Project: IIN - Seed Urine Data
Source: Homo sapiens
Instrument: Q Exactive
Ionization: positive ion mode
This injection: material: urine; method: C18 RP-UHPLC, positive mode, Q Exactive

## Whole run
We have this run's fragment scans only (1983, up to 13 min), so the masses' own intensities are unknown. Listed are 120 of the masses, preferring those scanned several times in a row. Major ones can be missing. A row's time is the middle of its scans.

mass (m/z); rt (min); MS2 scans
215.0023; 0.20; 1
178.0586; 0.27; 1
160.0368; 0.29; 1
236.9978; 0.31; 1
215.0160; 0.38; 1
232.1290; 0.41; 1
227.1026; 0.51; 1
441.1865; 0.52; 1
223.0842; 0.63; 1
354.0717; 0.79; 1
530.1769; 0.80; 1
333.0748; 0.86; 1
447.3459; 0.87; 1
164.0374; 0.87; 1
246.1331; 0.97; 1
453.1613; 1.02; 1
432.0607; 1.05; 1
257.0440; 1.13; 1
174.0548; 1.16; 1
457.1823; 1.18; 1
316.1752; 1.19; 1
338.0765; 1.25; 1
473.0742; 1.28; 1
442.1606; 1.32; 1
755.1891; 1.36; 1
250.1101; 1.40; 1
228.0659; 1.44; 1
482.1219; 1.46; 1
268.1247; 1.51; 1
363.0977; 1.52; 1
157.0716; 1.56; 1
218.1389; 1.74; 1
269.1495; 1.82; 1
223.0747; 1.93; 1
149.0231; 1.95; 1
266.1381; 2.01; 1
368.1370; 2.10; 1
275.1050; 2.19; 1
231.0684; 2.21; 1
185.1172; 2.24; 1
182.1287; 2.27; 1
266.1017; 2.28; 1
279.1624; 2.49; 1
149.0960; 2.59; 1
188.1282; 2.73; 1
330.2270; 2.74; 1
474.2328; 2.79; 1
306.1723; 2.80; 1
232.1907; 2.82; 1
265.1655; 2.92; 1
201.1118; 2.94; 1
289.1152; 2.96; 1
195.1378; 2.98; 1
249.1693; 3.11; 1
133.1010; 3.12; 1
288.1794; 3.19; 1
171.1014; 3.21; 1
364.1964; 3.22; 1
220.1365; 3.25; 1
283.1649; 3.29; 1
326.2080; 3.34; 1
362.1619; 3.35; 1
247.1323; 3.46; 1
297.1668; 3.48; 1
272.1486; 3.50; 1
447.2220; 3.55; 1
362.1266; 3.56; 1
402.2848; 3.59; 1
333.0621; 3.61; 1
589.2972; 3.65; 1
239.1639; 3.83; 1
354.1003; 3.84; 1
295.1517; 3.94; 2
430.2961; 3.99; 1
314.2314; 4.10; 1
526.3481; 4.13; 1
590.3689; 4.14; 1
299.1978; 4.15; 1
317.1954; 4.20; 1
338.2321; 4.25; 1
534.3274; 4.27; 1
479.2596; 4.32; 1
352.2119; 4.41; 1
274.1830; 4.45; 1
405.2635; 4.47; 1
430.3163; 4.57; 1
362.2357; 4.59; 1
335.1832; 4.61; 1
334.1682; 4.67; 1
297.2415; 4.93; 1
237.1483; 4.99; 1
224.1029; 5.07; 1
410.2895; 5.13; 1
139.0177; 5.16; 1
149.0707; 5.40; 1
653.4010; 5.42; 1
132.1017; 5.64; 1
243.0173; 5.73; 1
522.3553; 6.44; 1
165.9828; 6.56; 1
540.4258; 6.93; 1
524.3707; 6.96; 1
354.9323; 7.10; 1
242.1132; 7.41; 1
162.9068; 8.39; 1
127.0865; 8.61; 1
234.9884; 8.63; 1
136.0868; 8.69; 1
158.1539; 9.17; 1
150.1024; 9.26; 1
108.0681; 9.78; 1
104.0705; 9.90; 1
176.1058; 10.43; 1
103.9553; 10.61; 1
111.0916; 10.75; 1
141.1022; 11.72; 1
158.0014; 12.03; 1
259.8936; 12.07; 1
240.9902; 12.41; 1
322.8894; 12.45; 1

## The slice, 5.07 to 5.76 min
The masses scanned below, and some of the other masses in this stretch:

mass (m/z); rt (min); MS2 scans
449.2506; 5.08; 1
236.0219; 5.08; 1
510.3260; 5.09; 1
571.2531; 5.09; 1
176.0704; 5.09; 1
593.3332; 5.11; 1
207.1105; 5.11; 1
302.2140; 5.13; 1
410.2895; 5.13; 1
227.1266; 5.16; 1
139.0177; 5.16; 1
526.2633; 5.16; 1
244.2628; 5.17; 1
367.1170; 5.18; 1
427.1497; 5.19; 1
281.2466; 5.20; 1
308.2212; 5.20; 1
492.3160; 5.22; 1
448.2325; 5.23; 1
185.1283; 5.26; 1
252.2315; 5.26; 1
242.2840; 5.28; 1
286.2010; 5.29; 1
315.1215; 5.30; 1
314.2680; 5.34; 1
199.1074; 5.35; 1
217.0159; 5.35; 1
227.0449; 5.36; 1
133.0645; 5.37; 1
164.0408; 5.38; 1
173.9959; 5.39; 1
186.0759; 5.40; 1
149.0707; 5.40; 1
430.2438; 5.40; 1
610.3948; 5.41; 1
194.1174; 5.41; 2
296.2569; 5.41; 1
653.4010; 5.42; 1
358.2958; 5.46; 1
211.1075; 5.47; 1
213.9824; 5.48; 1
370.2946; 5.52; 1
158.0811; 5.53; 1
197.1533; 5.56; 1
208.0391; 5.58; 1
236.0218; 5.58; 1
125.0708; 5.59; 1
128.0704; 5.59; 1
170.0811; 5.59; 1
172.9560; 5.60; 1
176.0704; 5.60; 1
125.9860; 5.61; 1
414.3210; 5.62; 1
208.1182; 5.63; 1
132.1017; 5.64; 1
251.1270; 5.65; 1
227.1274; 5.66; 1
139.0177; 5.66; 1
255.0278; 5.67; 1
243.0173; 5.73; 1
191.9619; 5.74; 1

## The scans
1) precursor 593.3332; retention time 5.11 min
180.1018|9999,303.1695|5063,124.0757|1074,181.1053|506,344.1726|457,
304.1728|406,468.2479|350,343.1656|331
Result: Tentatively Urobilinogen, CCC1=C(C)C(Cc2[nH]c(Cc3[nH]c(CC4NC(=O)C(C)=C4CC)c(C)c3CCC(=O)O)c(CCC(=O)O)c2C)NC1=O (C33H44N4O6, [M+H]+). Confidence 0.70. Likely class: Tetrapyrroles and derivatives.
Structure candidates for C33H44N4O6 [M+H]+, most likely first: Urobilinogen, CCC1=C(C)C(Cc2[nH]c(Cc3[nH]c(CC4NC(=O)C(C)=C4CC)c(C)c3CCC(=O)O)c(CCC(=O)O)c2C)NC1=O, p=70% | CCC1=C(C)C(Cc2[nH]c(Cc3[nH]c(CC4NC(=O)C(CC)=C4C)c(C)c3CCC(=O)O)c(CCC(=O)O)c2C)NC1=O, p=6% | not listed, p=24%
Peak assignments: 303.1695 C17H23N2O3+ | 180.1018 C10H14NO2+ | 124.0757 C7H10NO+

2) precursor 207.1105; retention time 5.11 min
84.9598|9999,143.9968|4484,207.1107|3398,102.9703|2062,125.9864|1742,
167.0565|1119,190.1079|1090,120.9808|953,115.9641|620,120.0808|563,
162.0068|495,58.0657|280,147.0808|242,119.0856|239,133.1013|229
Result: Ion formula probably C9H16N2NaO2+. Another ion of the same compound would help confirm this. Much of the strong signal is not assigned to this ion.

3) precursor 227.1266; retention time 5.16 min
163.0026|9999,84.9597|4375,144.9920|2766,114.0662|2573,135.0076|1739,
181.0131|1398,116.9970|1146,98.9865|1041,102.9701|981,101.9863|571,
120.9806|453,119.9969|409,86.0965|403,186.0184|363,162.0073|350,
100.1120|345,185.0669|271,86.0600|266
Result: Ion formula probably C12H19O4+. The call may need more than this one scan. Much of the strong signal is not assigned to this ion.

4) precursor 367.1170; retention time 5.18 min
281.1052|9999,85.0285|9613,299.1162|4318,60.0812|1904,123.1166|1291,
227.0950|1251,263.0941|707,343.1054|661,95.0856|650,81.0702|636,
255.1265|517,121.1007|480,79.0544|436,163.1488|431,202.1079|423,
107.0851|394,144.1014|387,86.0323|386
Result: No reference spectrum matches. Tentative formulas, best first: C13H23N2O8S+, score 0.48. By mass alone: 123.1166 C9H15+, 95.0856 C7H11+, 85.0285 C4H5O2+, 81.0702 C6H9+, 60.0812 C3H10N+. Commonly read as 85.0285 (the acylcarnitine marker), though other structures fit.

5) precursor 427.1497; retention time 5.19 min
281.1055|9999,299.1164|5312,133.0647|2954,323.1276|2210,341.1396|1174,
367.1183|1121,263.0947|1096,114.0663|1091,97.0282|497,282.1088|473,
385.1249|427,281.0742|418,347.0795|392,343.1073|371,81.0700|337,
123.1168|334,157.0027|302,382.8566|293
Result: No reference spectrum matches. Tentative formulas, best first: C22H23N2O7+, score 0.74. Top candidate: [M+H]+ of C22H22N2O7. Under C22H23N2O7+: fragments: 367.1183 C21H19O6+, 341.1396 C20H21O5+, 323.1276 C20H19O4+, 299.1164 C20H15N2O+, 133.0647 C9H9O+, 97.0282 C5H5O2+.

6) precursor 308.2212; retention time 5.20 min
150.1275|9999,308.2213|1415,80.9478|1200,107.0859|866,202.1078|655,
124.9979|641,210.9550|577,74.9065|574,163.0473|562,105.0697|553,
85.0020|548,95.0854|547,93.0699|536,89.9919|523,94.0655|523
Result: Ion formula probably C18H30NO3+. Confidence 0.89.
Structure candidates for C18H29NO3 [M+H]+, most likely first: CCN(C1=CC=CC(C)C1(C)C(=O)O)C1CCC(C)(O)CC1, p=13% | CC1(C)C2CC=C(C(OCO)C(=O)NC3CCCCC3)C1C2, p=7% | CC1(C)C2CCC1(C)C1OC3N(OC4CCCCC43CO)C21, p=6% | CCOC1CC(NC(C)CC(O)c2ccco2)C12CCCC2, p=5% | CC(=O)C(C(=O)N1CC2CC3(CC3)CC2C1CO)C(C)(C)C, p=4% | not listed, p=65%
Peak assignments: 308.2213 C18H30NO3+ precursor | 150.1275 C10H16N+ | 107.0859 C8H11+ | 105.0697 C8H9+ | 95.0854 C7H11+ | 94.0655 C6H8N+ | 93.0699 C7H9+

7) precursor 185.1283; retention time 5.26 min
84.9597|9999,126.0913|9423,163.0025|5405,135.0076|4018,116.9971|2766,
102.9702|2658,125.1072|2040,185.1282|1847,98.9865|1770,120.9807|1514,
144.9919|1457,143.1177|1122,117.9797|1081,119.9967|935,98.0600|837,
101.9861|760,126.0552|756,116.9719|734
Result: Likely formula C9H16N2O2 ([M+H]+, ion C9H17N2O2+). Much of the strong signal is not assigned to this ion.

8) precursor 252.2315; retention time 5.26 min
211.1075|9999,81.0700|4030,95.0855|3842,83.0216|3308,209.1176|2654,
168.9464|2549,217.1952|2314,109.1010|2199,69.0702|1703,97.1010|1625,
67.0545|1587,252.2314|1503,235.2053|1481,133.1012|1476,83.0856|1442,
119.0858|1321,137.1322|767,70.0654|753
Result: Ion formula probably C16H30NO+. A better scan would help confirm this. Confidence 0.87.
Peak assignments: 252.2314 C16H30NO+ precursor | 235.2053 C16H27O+ | 217.1952 C16H25+ | 137.1322 C10H17+ | 133.1012 C10H13+ | 119.0858 C9H11+ | 109.1010 C8H13+ | 97.1010 C7H13+ | 95.0855 C7H11+ | 83.0856 C6H11+ | 81.0700 C6H9+ | 70.0654 C4H8N+ | 69.0702 C5H9+ | 67.0545 C5H7+

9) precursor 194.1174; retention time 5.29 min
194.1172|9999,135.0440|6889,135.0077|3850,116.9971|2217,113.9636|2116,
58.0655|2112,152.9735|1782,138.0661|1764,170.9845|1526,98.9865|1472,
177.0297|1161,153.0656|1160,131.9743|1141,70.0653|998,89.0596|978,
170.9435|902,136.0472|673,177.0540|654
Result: Ion formula C11H16NO2+; adduct and structure open.

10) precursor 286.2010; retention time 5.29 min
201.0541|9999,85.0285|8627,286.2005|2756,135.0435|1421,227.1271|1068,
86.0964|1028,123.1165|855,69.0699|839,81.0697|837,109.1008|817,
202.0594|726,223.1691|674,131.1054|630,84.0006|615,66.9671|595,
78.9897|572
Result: Ion formula C15H28NO4+; adduct and structure open. Confidence 0.93. Likely class: Fatty Acyls. A better scan would help confirm this.
Peak assignments: 286.2005 C15H28NO4+ precursor | 227.1271 C12H19O4+ | 223.1691 C14H23O2+ | 135.0435 C8H7O2+ | 123.1165 C9H15+ | 109.1008 C8H13+ | 86.0964 C5H12N+ | 85.0285 C4H5O2+ | 81.0697 C6H9+ | 69.0699 C5H9+

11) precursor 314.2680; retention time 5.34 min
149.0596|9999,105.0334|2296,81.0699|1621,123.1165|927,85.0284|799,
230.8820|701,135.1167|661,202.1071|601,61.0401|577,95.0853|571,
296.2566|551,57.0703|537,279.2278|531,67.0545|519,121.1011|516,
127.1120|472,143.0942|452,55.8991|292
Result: Ion formula C18H36NO3+; adduct and structure open.

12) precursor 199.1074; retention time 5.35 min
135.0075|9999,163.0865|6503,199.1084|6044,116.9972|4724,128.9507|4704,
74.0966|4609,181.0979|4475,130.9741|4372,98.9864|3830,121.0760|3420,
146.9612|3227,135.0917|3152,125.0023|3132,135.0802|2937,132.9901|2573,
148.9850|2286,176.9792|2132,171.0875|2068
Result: Ion formula probably C9H15N2O3+. A better scan would help confirm this. Much of the strong signal is not assigned to this ion.

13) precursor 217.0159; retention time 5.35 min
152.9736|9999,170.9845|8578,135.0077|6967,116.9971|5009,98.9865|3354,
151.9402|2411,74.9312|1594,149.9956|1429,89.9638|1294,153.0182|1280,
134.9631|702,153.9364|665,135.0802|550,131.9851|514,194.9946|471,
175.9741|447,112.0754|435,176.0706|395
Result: Likely inorganic or metal-containing ion. Confidence 0.80.

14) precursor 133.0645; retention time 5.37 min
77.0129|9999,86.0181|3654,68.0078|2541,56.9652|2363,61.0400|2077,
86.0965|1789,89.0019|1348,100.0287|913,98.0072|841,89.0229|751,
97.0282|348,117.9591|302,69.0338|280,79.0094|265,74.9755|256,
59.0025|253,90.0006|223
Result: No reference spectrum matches. No formula scored well. By mass alone: 86.0965 C5H12N+. Commonly read as 86.0965 (leucine or isoleucine immonium), though other structures fit.

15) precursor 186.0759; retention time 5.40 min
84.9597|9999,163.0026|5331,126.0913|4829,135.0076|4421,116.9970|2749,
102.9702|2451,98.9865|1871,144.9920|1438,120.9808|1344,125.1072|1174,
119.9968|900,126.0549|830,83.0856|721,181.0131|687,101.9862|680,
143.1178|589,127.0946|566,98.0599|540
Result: Ion formula C8H12NO4+; adduct and structure open. Another ion of the same compound would help confirm this. Much of the strong signal is not assigned to this ion.

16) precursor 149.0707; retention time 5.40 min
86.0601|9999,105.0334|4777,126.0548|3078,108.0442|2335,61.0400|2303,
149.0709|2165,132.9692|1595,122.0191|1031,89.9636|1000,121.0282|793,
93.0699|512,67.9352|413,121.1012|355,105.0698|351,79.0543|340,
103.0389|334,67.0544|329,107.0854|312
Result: Ion formula probably C8H9N2O+.

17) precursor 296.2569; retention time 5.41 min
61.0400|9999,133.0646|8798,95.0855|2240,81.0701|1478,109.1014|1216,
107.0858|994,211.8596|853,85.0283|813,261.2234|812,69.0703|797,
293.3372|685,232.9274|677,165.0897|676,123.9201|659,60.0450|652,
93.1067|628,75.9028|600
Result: Ion formula probably C18H34NO2+. Another ion of the same compound would help confirm this. Confidence 0.66.
Peak assignments: 133.0646 C9H9O+ | 109.1014 C8H13+ | 107.0858 C8H11+ | 95.0855 C7H11+ | 85.0283 C4H5O2+ | 81.0701 C6H9+ | 69.0703 C5H9+ | 60.0450 C2H6NO+

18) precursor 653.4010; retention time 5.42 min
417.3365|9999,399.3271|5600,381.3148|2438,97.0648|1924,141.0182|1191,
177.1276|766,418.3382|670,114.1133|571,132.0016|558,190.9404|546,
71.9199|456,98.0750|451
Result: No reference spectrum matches. Tentative formulas, best first: C34H57N2O10+, score 0.15. By mass alone: 97.0648 C6H9O+.

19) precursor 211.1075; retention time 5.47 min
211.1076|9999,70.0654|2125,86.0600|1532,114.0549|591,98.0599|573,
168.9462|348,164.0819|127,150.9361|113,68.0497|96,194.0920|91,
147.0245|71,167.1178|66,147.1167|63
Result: [M+H]+ of C10H14N2O3; a weak lead is Cyclic-Pro-hyp, O=C1C2CC(O)CN2C(=O)C2CCCN12 or something close to it. Confidence 0.61.
Peak assignments: 211.1076 C10H15N2O3+ precursor | 114.0549 C5H8NO2+ | 98.0599 C5H8NO+ | 86.0600 C4H8NO+ | 70.0654 C4H8N+ | 68.0497 C4H6N+

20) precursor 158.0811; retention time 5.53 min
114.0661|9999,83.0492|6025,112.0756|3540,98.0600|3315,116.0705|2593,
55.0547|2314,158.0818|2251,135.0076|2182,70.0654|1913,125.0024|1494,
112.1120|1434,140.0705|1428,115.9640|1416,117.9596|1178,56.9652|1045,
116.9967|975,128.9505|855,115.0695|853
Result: Likely formula C7H11NO3 ([M+H]+, ion C7H12NO3+).

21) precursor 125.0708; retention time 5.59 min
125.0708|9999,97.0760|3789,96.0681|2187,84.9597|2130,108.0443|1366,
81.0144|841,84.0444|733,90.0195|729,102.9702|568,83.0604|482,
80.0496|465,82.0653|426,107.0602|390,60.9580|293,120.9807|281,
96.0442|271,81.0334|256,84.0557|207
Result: Likely formula C6H8N2O ([M+H]+, ion C6H9N2O+). Confidence 0.81.
Peak assignments: 125.0708 C6H9N2O+ precursor | 108.0443 C6H6NO+ | 107.0602 C6H7N2+ | 97.0760 C5H9N2+ | 96.0442 C5H6NO+ | 84.0444 C4H6NO+ | 83.0604 C4H7N2+ | 82.0653 C5H8N+ | 81.0334 C5H5O+ | 80.0496 C5H6N+

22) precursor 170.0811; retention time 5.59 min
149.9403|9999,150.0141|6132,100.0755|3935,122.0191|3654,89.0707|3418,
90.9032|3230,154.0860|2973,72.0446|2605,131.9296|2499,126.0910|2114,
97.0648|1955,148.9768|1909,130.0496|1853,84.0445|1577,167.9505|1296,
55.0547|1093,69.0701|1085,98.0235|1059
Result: Ion formula probably C8H12NO3+. Another ion of the same compound would help confirm this. Much of the strong signal is not assigned to this ion.

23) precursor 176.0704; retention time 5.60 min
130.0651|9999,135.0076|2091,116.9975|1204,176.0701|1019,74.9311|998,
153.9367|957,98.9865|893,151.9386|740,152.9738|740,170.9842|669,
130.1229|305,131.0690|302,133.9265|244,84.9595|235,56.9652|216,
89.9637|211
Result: [M+H]+ of C10H9NO2, probably Indole-3-acetic acid, O=C(O)Cc1c[nH]c2ccccc12. Confidence 0.78. Likely class: Indoles and derivatives.
Structure candidates for C10H9NO2 [M+H]+, most likely first: Indole-3-acetic acid, O=C(O)Cc1c[nH]c2ccccc12, p=78% | not listed, p=22%
Peak assignments: 176.0701 C10H10NO2+ precursor | 130.0651 C9H8N+ indolylmethyl (quinolinium)

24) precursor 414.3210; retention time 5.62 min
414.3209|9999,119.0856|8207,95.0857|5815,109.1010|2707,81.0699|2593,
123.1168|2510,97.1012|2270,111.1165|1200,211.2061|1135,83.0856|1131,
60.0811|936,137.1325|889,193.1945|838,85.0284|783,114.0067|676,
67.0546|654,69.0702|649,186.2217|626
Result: Ion formula C23H44NO5+; adduct and structure open. Confidence 1.00.
Peak assignments: 414.3209 C23H44NO5+ precursor | 211.2061 C14H27O+ | 193.1945 C14H25+ | 186.2217 C12H28N+ | 137.1325 C10H17+ | 123.1168 C9H15+ | 119.0856 C9H11+ | 111.1165 C8H15+ | 109.1010 C8H13+ | 97.1012 C7H13+ | 95.0857 C7H11+ | 85.0284 C4H5O2+ | 83.0856 C6H11+ | 81.0699 C6H9+ | 69.0702 C5H9+ | 67.0546 C5H7+ | 60.0811 C3H10N+

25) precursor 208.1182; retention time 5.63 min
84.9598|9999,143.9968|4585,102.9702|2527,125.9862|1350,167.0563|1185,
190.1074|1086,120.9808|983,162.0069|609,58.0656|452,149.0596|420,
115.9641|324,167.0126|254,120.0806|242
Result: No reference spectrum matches. No formula scored well. Mass differences fit H2O to 190.1074.

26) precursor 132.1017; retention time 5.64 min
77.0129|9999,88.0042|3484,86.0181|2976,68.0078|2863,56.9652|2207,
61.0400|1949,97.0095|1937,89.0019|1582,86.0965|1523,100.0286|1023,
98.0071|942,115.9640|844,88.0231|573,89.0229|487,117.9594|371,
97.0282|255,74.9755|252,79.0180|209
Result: Likely formula C6H13NO2 ([M+H]+, ion C6H14NO2+). Much of the strong signal is not assigned to this ion.

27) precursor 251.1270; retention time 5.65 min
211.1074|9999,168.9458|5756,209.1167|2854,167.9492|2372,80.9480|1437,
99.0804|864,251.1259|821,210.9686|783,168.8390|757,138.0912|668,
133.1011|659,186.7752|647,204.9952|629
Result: Ion formula probably C14H19O4+. A better scan would help confirm this. Much of the strong signal is not assigned to this ion.

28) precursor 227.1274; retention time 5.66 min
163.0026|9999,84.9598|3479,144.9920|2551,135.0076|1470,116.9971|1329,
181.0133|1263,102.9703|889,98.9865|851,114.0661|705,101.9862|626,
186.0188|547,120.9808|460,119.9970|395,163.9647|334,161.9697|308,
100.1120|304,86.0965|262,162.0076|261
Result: Ion formula probably C12H19O4+. The call may need more than this one scan. Much of the strong signal is not assigned to this ion.

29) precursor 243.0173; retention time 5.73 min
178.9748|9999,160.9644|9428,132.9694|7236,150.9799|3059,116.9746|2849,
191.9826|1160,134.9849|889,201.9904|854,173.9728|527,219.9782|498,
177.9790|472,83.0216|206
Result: Likely inorganic or metal-containing ion. Confidence 0.80.

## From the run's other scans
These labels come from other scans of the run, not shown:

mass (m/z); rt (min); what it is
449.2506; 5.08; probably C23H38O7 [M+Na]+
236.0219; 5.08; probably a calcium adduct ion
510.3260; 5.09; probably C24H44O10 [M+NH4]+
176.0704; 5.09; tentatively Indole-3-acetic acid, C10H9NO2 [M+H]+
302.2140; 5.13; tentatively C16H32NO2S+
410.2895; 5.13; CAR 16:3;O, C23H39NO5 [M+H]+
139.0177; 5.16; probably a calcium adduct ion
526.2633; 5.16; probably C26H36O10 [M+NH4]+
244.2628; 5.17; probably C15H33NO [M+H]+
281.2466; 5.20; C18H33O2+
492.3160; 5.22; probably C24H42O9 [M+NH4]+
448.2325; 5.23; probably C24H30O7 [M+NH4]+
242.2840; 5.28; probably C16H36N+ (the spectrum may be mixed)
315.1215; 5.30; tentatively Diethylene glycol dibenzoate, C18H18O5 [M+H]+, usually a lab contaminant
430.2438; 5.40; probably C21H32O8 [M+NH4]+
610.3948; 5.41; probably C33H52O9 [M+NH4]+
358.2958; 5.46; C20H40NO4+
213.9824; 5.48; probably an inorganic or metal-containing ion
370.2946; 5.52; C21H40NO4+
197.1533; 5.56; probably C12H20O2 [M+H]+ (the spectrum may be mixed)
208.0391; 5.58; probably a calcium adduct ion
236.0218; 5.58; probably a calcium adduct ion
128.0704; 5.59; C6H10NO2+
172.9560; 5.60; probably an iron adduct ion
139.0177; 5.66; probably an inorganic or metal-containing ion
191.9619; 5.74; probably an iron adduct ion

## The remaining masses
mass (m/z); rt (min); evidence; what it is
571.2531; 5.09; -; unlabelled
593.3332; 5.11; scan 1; tentatively Urobilinogen, C33H44N4O6 [M+H]+
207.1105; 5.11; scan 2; tentatively C9H16N2NaO2+ (the spectrum may be mixed)
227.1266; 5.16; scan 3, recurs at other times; tentatively C12H19O4+ (the spectrum may be mixed) (perhaps background, or a peak's tail)
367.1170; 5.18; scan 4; unlabelled
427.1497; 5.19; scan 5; unlabelled
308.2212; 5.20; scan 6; tentatively C18H30NO3+
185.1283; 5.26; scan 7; probably C9H16N2O2 [M+H]+ (the spectrum may be mixed)
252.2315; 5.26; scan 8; tentatively C16H30NO+
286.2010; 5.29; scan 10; probably C15H28NO4+
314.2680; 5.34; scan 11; probably C18H36NO3+
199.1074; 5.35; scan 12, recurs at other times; tentatively C9H15N2O3+ (the spectrum may be mixed) (perhaps background, or a peak's tail)
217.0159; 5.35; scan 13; probably an inorganic or metal-containing ion
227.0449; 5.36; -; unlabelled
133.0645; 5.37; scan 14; unlabelled
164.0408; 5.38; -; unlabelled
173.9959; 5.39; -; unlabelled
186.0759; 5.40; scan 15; probably C8H12NO4+ (the spectrum may be mixed)
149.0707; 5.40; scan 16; tentatively C8H9N2O+
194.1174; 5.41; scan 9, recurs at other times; probably C11H16NO2+ (perhaps background, or a peak's tail)
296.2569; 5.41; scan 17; tentatively C18H34NO2+
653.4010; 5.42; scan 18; unlabelled
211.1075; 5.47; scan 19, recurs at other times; tentatively Cyclic-Pro-hyp or an isomer, C10H14N2O3 [M+H]+ (perhaps background, or a peak's tail)
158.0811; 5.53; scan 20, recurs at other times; probably C7H11NO3 [M+H]+ (perhaps background, or a peak's tail)
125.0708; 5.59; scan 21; probably C6H8N2O [M+H]+
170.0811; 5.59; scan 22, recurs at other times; tentatively C8H12NO3+ (the spectrum may be mixed) (perhaps background, or a peak's tail)
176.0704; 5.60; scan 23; likely Indole-3-acetic acid, C10H9NO2 [M+H]+
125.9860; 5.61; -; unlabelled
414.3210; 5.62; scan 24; C23H44NO5+
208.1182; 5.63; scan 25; unlabelled
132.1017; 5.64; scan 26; probably C6H13NO2 [M+H]+ (the spectrum may be mixed)
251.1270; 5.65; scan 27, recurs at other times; tentatively C14H19O4+ (the spectrum may be mixed) (perhaps background, or a peak's tail)
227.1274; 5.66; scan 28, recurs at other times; tentatively C12H19O4+ (the spectrum may be mixed) (perhaps background, or a peak's tail)
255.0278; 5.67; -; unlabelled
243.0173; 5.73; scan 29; probably an inorganic or metal-containing ion